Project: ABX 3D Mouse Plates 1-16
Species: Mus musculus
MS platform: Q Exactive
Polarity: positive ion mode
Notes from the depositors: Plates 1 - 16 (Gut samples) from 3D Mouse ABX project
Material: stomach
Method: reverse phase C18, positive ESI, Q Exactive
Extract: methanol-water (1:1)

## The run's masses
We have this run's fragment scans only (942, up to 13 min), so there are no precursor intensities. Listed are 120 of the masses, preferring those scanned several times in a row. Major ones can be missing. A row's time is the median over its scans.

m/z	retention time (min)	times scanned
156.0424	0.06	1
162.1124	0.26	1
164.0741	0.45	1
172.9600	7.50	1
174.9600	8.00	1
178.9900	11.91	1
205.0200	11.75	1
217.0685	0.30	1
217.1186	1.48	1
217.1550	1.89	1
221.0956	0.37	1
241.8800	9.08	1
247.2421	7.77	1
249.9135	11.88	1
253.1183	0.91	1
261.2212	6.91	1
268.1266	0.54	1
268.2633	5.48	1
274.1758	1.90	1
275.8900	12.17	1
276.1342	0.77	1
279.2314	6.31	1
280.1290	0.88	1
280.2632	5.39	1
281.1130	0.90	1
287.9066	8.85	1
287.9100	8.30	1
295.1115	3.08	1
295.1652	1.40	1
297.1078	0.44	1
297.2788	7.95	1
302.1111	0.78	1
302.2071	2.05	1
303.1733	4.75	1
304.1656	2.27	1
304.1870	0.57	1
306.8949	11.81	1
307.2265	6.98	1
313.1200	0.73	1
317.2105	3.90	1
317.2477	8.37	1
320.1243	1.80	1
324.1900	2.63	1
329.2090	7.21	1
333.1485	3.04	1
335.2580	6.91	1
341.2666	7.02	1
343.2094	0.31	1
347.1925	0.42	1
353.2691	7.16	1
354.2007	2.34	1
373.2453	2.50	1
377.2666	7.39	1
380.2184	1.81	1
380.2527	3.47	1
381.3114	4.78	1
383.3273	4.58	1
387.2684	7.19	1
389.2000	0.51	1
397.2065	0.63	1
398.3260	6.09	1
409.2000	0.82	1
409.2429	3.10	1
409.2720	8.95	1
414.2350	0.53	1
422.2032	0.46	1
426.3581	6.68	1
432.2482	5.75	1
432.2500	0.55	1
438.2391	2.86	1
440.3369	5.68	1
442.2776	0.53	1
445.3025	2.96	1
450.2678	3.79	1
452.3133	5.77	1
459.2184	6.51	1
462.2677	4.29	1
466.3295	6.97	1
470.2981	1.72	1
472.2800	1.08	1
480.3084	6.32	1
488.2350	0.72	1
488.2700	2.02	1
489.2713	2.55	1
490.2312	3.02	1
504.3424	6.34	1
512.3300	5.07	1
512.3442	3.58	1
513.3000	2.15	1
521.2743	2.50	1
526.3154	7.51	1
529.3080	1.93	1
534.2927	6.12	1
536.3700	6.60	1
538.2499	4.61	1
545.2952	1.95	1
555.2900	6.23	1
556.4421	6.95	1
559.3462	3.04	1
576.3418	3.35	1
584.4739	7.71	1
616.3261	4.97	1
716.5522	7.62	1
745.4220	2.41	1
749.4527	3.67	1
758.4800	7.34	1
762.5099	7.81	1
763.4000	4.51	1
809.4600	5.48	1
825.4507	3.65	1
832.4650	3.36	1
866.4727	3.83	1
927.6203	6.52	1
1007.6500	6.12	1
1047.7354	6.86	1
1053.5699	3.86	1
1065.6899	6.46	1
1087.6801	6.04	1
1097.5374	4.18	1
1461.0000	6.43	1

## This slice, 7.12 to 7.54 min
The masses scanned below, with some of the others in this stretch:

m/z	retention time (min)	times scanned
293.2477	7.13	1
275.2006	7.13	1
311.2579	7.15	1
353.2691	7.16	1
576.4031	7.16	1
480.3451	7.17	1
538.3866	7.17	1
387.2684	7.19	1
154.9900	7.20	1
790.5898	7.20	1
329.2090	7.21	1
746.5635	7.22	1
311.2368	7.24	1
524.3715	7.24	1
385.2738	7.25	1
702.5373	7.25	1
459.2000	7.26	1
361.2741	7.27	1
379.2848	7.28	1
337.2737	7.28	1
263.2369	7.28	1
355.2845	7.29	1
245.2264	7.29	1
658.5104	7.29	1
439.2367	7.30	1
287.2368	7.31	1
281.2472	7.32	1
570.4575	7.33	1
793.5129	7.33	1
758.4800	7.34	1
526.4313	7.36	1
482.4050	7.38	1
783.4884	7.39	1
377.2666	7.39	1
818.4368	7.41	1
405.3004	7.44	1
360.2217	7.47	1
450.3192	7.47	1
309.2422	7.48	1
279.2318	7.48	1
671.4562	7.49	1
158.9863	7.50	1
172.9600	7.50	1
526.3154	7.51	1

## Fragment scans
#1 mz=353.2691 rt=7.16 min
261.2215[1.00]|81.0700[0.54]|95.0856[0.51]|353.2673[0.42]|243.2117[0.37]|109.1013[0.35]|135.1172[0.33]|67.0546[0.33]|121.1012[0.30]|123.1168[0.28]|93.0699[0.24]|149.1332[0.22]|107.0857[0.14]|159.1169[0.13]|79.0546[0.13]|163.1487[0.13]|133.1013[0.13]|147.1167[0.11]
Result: Tentatively the lipid MG 18:3 (C21H36O4, [M+H]+).
Assigned peaks:
  67.0546 = C5H7+
  79.0546 = C6H7+
  81.0700 = C6H9+
  93.0699 = C7H9+
  95.0856 = C7H11+
  107.0857 = C8H11+
  109.1013 = C8H13+
  121.1012 = C9H13+
  123.1168 = C9H15+
  133.1013 = C10H13+
  135.1172 = C10H15+
  147.1167 = C11H15+
  149.1332 = C11H17+
  159.1169 = C12H15+
  163.1487 = C12H19+
  243.2117 = C18H27+
  261.2215 = C18H29O+ (C3H8O3 lost)
  353.2673 = C21H37O4+ (precursor)

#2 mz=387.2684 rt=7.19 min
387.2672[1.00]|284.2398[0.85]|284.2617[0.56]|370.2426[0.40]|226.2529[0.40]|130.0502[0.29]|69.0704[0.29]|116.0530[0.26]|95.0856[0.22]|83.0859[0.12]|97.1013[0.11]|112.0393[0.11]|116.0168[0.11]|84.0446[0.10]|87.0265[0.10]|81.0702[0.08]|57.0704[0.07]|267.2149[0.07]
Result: Likely formula C20H38N2O3S ([M+H]+, ion C20H39N2O3S+). Class: Carboxylic acids and derivatives.
Possible structures for C20H38N2O3S [M+H]+ (probability):
  0.19 CCCCCCCCCCCCCCC1NC(C(=O)NCC(=O)O)CS1 (in silico)
  0.81 other
Assigned peaks:
  57.0704 = C4H9+
  69.0704 = C5H9+
  81.0702 = C6H9+
  83.0859 = C6H11+
  84.0446 = C4H6NO+
  87.0265 = C4H7S+
  95.0856 = C7H11+
  97.1013 = C7H13+
  112.0393 = C5H6NO2+
  116.0168 = C4H6NOS+
  116.0530 = C5H10NS+
  130.0502 = C5H8NO3+
  226.2529 = C15H32N+
  267.2149 = C17H31S+
  370.2426 = C20H36NO3S+ (NH3 lost)
  387.2672 = C20H39N2O3S+ (precursor)

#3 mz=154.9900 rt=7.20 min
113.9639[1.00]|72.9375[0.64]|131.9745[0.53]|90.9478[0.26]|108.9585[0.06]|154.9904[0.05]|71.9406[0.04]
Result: Reads as inorganic or metal-containing ion.

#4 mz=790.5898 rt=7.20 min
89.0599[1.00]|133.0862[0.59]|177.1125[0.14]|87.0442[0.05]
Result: Best ion formula, uncertain: C39H84NO14+.
Possible structures for C39H80O14 [M+NH4]+ (probability):
  0.47 CCCCCCCCCCCCCOCCOCCOCCOCCOCCOCCOCCOCCOCCOCCOCCOCCOCCO
  0.53 other
Assigned peaks:
  87.0442 = C4H7O2+
  89.0599 = C4H9O2+
  133.0862 = C6H13O3+
  177.1125 = C8H17O4+

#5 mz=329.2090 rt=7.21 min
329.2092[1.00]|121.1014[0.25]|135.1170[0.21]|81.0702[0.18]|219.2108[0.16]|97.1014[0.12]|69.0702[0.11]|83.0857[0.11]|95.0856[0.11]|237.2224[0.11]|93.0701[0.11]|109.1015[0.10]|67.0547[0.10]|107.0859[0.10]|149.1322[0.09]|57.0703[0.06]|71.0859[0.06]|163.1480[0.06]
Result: Best ion formula, uncertain: C19H30NaO3+. This scan alone may not settle the call.
Assigned peaks:
  57.0703 = C4H9+
  67.0547 = C5H7+
  69.0702 = C5H9+
  71.0859 = C5H11+
  81.0702 = C6H9+
  83.0857 = C6H11+
  93.0701 = C7H9+
  95.0856 = C7H11+
  97.1014 = C7H13+
  107.0859 = C8H11+
  109.1015 = C8H13+
  121.1014 = C9H13+
  135.1170 = C10H15+
  149.1322 = C11H17+
  163.1480 = C12H19+
  219.2108 = C16H27+
  237.2224 = C16H29O+ (C3HNaO2 lost)
  329.2092 = C19H30NaO3+ (precursor)

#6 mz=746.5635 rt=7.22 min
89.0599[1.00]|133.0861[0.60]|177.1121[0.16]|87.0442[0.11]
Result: Likely formula C37H76O13 ([M+NH4]+, ion C37H80NO13+). Class: Organooxygen compounds.
Possible structures for C37H76O13 [M+NH4]+ (probability):
  0.46 CCCCCCCCCCCCCOCCOCCOCCOCCOCCOCCOCCOCCOCCOCCOCCOCCO
  0.04 CC(C)CCCCCCCCCCOCCOCCOCCOCCOCCOCCOCCOCCOCCOCCOCCOCCO
  0.50 other
Assigned peaks:
  87.0442 = C4H7O2+
  89.0599 = C4H9O2+
  133.0861 = C6H13O3+
  177.1121 = C8H17O4+

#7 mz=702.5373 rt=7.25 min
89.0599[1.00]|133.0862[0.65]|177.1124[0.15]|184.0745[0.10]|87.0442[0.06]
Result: Likely formula C35H72O12 ([M+NH4]+, ion C35H76NO12+). Class: Organooxygen compounds.
Possible structures for C35H72O12 [M+NH4]+ (probability):
  0.46 CCCCCCCCCCCCCOCCOCCOCCOCCOCCOCCOCCOCCOCCOCCOCCO
  0.04 CC(C)CCCCCCCCCCOCCOCCOCCOCCOCCOCCOCCOCCOCCOCCOCCO
  0.50 other
Assigned peaks:
  87.0442 = C4H7O2+
  89.0599 = C4H9O2+
  133.0862 = C6H13O3+
  177.1124 = C8H17O4+

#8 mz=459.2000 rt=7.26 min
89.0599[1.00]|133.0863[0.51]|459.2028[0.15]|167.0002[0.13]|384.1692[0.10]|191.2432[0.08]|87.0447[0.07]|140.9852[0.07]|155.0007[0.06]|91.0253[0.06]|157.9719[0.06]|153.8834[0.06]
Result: Low-mass fragments fit 133.0863 C6H13O3+, 89.0599 C4H9O2+, 87.0447 C4H7O2+. Often a marker: 133.0863 (polyethylene glycol unit), 89.0599 (polyethylene glycol unit); isomers are possible.

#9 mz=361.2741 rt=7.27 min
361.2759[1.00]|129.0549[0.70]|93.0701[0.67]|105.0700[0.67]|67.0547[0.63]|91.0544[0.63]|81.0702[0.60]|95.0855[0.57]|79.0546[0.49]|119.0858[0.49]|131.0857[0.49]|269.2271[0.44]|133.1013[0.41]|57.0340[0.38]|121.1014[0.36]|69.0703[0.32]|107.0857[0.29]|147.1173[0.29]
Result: Probably MG 20:4, C23H38O4, as [M+H-H2O]+.
Assigned peaks:
  57.0340 = C3H5O+
  67.0547 = C5H7+
  69.0703 = C5H9+
  79.0546 = C6H7+
  81.0702 = C6H9+
  91.0544 = C7H7+
  93.0701 = C7H9+
  95.0855 = C7H11+
  105.0700 = C8H9+
  107.0857 = C8H11+
  119.0858 = C9H11+
  121.1014 = C9H13+
  129.0549 = C6H9O3+
  131.0857 = C10H11+
  133.1013 = C10H13+
  147.1173 = C11H15+
  269.2271 = C20H29+ (C3H8O3 lost)
  361.2759 = C23H37O3+ (precursor)

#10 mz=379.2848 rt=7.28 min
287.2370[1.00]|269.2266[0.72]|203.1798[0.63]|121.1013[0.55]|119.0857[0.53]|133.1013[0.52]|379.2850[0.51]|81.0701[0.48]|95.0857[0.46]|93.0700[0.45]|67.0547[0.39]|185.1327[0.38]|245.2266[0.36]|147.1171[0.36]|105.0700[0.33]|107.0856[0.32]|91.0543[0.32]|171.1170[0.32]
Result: Likely formula C23H38O4 ([M+H]+, ion C23H39O4+). Class: Glycerolipids.
Assigned peaks:
  67.0547 = C5H7+
  81.0701 = C6H9+
  91.0543 = C7H7+
  93.0700 = C7H9+
  95.0857 = C7H11+
  105.0700 = C8H9+
  107.0856 = C8H11+
  119.0857 = C9H11+
  121.1013 = C9H13+
  133.1013 = C10H13+
  147.1171 = C11H15+
  171.1170 = C13H15+
  185.1327 = C14H17+
  203.1798 = C15H23+
  245.2266 = C18H29+
  269.2266 = C20H29+
  287.2370 = C20H31O+ (C3H8O3 lost)
  379.2850 = C23H39O4+ (precursor)

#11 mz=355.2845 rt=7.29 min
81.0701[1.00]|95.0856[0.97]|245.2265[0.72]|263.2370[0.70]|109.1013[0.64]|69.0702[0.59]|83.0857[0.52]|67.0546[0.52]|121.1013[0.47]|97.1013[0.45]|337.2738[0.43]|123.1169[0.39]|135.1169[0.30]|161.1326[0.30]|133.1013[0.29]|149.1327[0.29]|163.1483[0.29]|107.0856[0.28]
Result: Likely formula C21H38O4 ([M+H]+, ion C21H39O4+).
Assigned peaks:
  67.0546 = C5H7+
  69.0702 = C5H9+
  81.0701 = C6H9+
  83.0857 = C6H11+
  95.0856 = C7H11+
  97.1013 = C7H13+
  107.0856 = C8H11+
  109.1013 = C8H13+
  121.1013 = C9H13+
  123.1169 = C9H15+
  133.1013 = C10H13+
  135.1169 = C10H15+
  149.1327 = C11H17+
  161.1326 = C12H17+
  163.1483 = C12H19+
  245.2265 = C18H29+
  263.2370 = C18H31O+ (C3H8O3 lost)
  337.2738 = C21H37O3+ (H2O lost)

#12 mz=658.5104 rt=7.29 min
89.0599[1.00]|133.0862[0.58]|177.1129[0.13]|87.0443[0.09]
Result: Likely formula C33H68O11 ([M+NH4]+, ion C33H72NO11+). Class: Organooxygen compounds.
Possible structures for C33H68O11 [M+NH4]+ (probability):
  0.23 C13-Alcohol-10-ethoxylate, CCCCCCCCCCCCCOCCOCCOCCOCCOCCOCCOCCOCCOCCOCCO
  0.20 CCCCCCCCCCCC(C)OCCOCCOCCOCCOCCOCCOCCOCCOCCOCCO
  0.05 CC(C)CCCCCCCCCCOCCOCCOCCOCCOCCOCCOCCOCCOCCOCCO
  0.52 other
Assigned peaks:
  87.0443 = C4H7O2+
  89.0599 = C4H9O2+
  133.0862 = C6H13O3+
  177.1129 = C8H17O4+

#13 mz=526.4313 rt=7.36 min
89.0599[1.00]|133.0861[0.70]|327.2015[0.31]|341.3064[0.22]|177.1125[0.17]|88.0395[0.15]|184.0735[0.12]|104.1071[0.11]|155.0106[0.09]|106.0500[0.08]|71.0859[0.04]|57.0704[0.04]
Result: Likely formula C27H56O8 ([M+NH4]+, ion C27H60NO8+).
Possible structures for C27H56O8 [M+NH4]+ (probability):
  0.22 CCCCCCCCCCCCCOCCOCCOCCOCCOCCOCCOCCO
  0.06 CCCCCCCCCCCC(C)OCCOCCOCCOCCOCCOCCOCCO (in silico)
  0.04 CC(C)CCCCCCCCCCOCCOCCOCCOCCOCCOCCOCCO
  0.68 other
Assigned peaks:
  57.0704 = C4H9+
  71.0859 = C5H11+
  327.2015 = C14H31O8+

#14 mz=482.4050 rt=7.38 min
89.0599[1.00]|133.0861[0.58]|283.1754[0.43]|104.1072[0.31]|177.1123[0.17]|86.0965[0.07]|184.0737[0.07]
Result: Best ion formula, uncertain: C25H56NO7+.
Assigned peaks:
  283.1754 = C12H27O7+

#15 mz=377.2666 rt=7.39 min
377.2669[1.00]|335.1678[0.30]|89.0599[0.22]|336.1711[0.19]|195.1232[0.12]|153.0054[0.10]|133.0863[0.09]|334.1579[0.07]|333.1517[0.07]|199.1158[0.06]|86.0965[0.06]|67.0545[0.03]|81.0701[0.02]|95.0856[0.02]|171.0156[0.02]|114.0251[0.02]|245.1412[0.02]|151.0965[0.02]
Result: Low-mass fragments fit 133.0863 C6H13O3+, 95.0856 C7H11+, 89.0599 C4H9O2+, 86.0965 C5H12N+, 81.0701 C6H9+, 67.0545 C5H7+. Often a marker: 133.0863 (polyethylene glycol unit), 89.0599 (polyethylene glycol unit), 86.0965 (leucine or isoleucine immonium); isomers are possible.

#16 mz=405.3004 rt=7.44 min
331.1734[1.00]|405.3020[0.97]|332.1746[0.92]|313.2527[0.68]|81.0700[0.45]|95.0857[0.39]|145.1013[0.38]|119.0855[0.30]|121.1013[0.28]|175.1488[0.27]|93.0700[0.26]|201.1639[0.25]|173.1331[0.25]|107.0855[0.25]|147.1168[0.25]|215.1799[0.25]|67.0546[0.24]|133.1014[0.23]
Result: Ion formula C25H41O4+; adduct and structure open. Class: Glycerolipids.
Assigned peaks:
  67.0546 = C5H7+
  81.0700 = C6H9+
  93.0700 = C7H9+
  95.0857 = C7H11+
  107.0855 = C8H11+
  119.0855 = C9H11+
  121.1013 = C9H13+
  133.1014 = C10H13+
  145.1013 = C11H13+
  147.1168 = C11H15+
  173.1331 = C13H17+
  175.1488 = C13H19+
  201.1639 = C15H21+
  215.1799 = C16H23+
  313.2527 = C22H33O+ (C3H8O3 lost)
  405.3020 = C25H41O4+ (precursor)

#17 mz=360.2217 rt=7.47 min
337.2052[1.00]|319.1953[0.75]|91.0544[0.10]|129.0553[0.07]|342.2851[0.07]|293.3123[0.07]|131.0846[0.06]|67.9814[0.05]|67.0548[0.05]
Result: Low-mass fragments fit 129.0553 C6H9O3+, 91.0544 C7H7+.

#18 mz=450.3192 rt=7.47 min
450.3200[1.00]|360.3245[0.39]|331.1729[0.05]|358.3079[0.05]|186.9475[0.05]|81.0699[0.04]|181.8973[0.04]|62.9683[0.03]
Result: Best ion formula, uncertain: C24H45NNaO5+. This scan alone may not settle the call.
Assigned peaks:
  81.0699 = C6H9+
  358.3079 = C22H41NNaO+ (C2H4O4 lost)
  360.3245 = C22H43NNaO+ (C2H2O4 lost)
  450.3200 = C24H45NNaO5+ (precursor)

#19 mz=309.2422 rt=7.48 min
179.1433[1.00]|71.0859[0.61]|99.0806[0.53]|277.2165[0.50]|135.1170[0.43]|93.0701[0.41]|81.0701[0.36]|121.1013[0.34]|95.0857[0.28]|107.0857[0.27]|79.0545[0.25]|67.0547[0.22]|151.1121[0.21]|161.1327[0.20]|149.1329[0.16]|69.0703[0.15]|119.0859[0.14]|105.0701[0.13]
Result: Tentatively the lipid FA 18:3;O methyl ester (C19H32O3, [M+H]+).
Assigned peaks:
  67.0547 = C5H7+
  69.0703 = C5H9+
  71.0859 = C5H11+
  79.0545 = C6H7+
  81.0701 = C6H9+
  93.0701 = C7H9+
  95.0857 = C7H11+
  99.0806 = C6H11O+
  105.0701 = C8H9+
  107.0857 = C8H11+
  119.0859 = C9H11+
  121.1013 = C9H13+
  135.1170 = C10H15+
  149.1329 = C11H17+
  151.1121 = C10H15O+
  161.1327 = C12H17+
  179.1433 = C12H19O+
  277.2165 = C18H29O2+ (CH4O lost)

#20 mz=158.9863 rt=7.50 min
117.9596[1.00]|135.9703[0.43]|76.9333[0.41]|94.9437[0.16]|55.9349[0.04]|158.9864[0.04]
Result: Reads as inorganic or metal-containing ion.

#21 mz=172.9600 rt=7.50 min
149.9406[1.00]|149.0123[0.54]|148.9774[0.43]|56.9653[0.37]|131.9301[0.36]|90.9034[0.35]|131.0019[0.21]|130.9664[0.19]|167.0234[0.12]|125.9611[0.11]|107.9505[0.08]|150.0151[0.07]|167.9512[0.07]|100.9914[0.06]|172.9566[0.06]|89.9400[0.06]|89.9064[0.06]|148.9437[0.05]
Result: Reads as inorganic or metal-containing ion.

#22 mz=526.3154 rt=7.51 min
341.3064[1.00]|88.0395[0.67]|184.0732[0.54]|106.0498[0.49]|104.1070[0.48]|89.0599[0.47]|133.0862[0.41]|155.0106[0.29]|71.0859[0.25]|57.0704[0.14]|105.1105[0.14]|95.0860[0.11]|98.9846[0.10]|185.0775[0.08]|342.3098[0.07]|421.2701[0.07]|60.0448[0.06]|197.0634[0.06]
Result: Tentatively the lipid LPS 18:0 (C24H48NO9P, [M+H]+).
Assigned peaks:
  57.0704 = C4H9+
  60.0448 = C2H6NO+
  71.0859 = C5H11+
  88.0395 = C3H6NO2+
  89.0599 = C4H9O2+
  95.0860 = C7H11+
  98.9846 = H4O4P+
  104.1070 = C5H14NO+
  106.0498 = C3H8NO3+
  133.0862 = C6H13O3+
  155.0106 = C3H8O5P+
  184.0732 = C5H15NO4P+
  341.3064 = C21H41O3+

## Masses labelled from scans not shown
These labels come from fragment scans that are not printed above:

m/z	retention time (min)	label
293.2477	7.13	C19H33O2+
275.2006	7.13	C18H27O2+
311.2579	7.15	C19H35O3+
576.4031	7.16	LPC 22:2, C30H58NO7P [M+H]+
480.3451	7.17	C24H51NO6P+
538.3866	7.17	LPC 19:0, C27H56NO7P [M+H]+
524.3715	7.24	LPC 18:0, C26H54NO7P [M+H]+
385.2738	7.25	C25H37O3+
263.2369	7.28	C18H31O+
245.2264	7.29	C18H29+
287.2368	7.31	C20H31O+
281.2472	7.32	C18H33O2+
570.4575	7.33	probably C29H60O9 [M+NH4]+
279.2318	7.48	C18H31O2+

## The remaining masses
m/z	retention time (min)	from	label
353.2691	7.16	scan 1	tentatively MG 18:3, C21H36O4 [M+H]+
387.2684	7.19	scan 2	probably C20H38N2O3S [M+H]+
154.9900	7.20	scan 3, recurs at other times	probably an inorganic or metal-containing ion (perhaps background, or a peak's tail)
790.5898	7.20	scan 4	tentatively C39H84NO14+
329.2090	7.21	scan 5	tentatively C19H30NaO3+
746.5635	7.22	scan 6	probably C37H76O13 [M+NH4]+
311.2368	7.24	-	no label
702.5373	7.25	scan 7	probably C35H72O12 [M+NH4]+
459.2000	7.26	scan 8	no label
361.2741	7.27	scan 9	likely MG 20:4, C23H38O4 [M+H-H2O]+
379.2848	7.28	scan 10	probably C23H38O4 [M+H]+
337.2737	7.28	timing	probably [M+H-H2O]+ of the molecule that gives 355.2845 (C21H38O4)
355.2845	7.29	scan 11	probably C21H38O4 [M+H]+
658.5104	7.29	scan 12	probably C33H68O11 [M+NH4]+
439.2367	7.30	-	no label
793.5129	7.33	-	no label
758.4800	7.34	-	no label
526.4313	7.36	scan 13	probably C27H56O8 [M+NH4]+
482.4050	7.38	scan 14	tentatively C25H56NO7+
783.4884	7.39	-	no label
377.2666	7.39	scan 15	no label
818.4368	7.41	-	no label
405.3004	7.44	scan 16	C25H41O4+
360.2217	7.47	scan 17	no label
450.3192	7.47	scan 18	tentatively C24H45NNaO5+
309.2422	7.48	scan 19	tentatively FA 18:3;O methyl ester, C19H32O3 [M+H]+
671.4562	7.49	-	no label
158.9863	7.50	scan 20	probably an inorganic or metal-containing ion
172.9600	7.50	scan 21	probably an inorganic or metal-containing ion
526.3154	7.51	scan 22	tentatively LPS 18:0, C24H48NO9P [M+H]+

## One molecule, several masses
- At 7.29 min, 2 masses probably come from one molecule, C21H38O4: 355.2845 [M+H]+ and 337.2737 [M+H-H2O]+.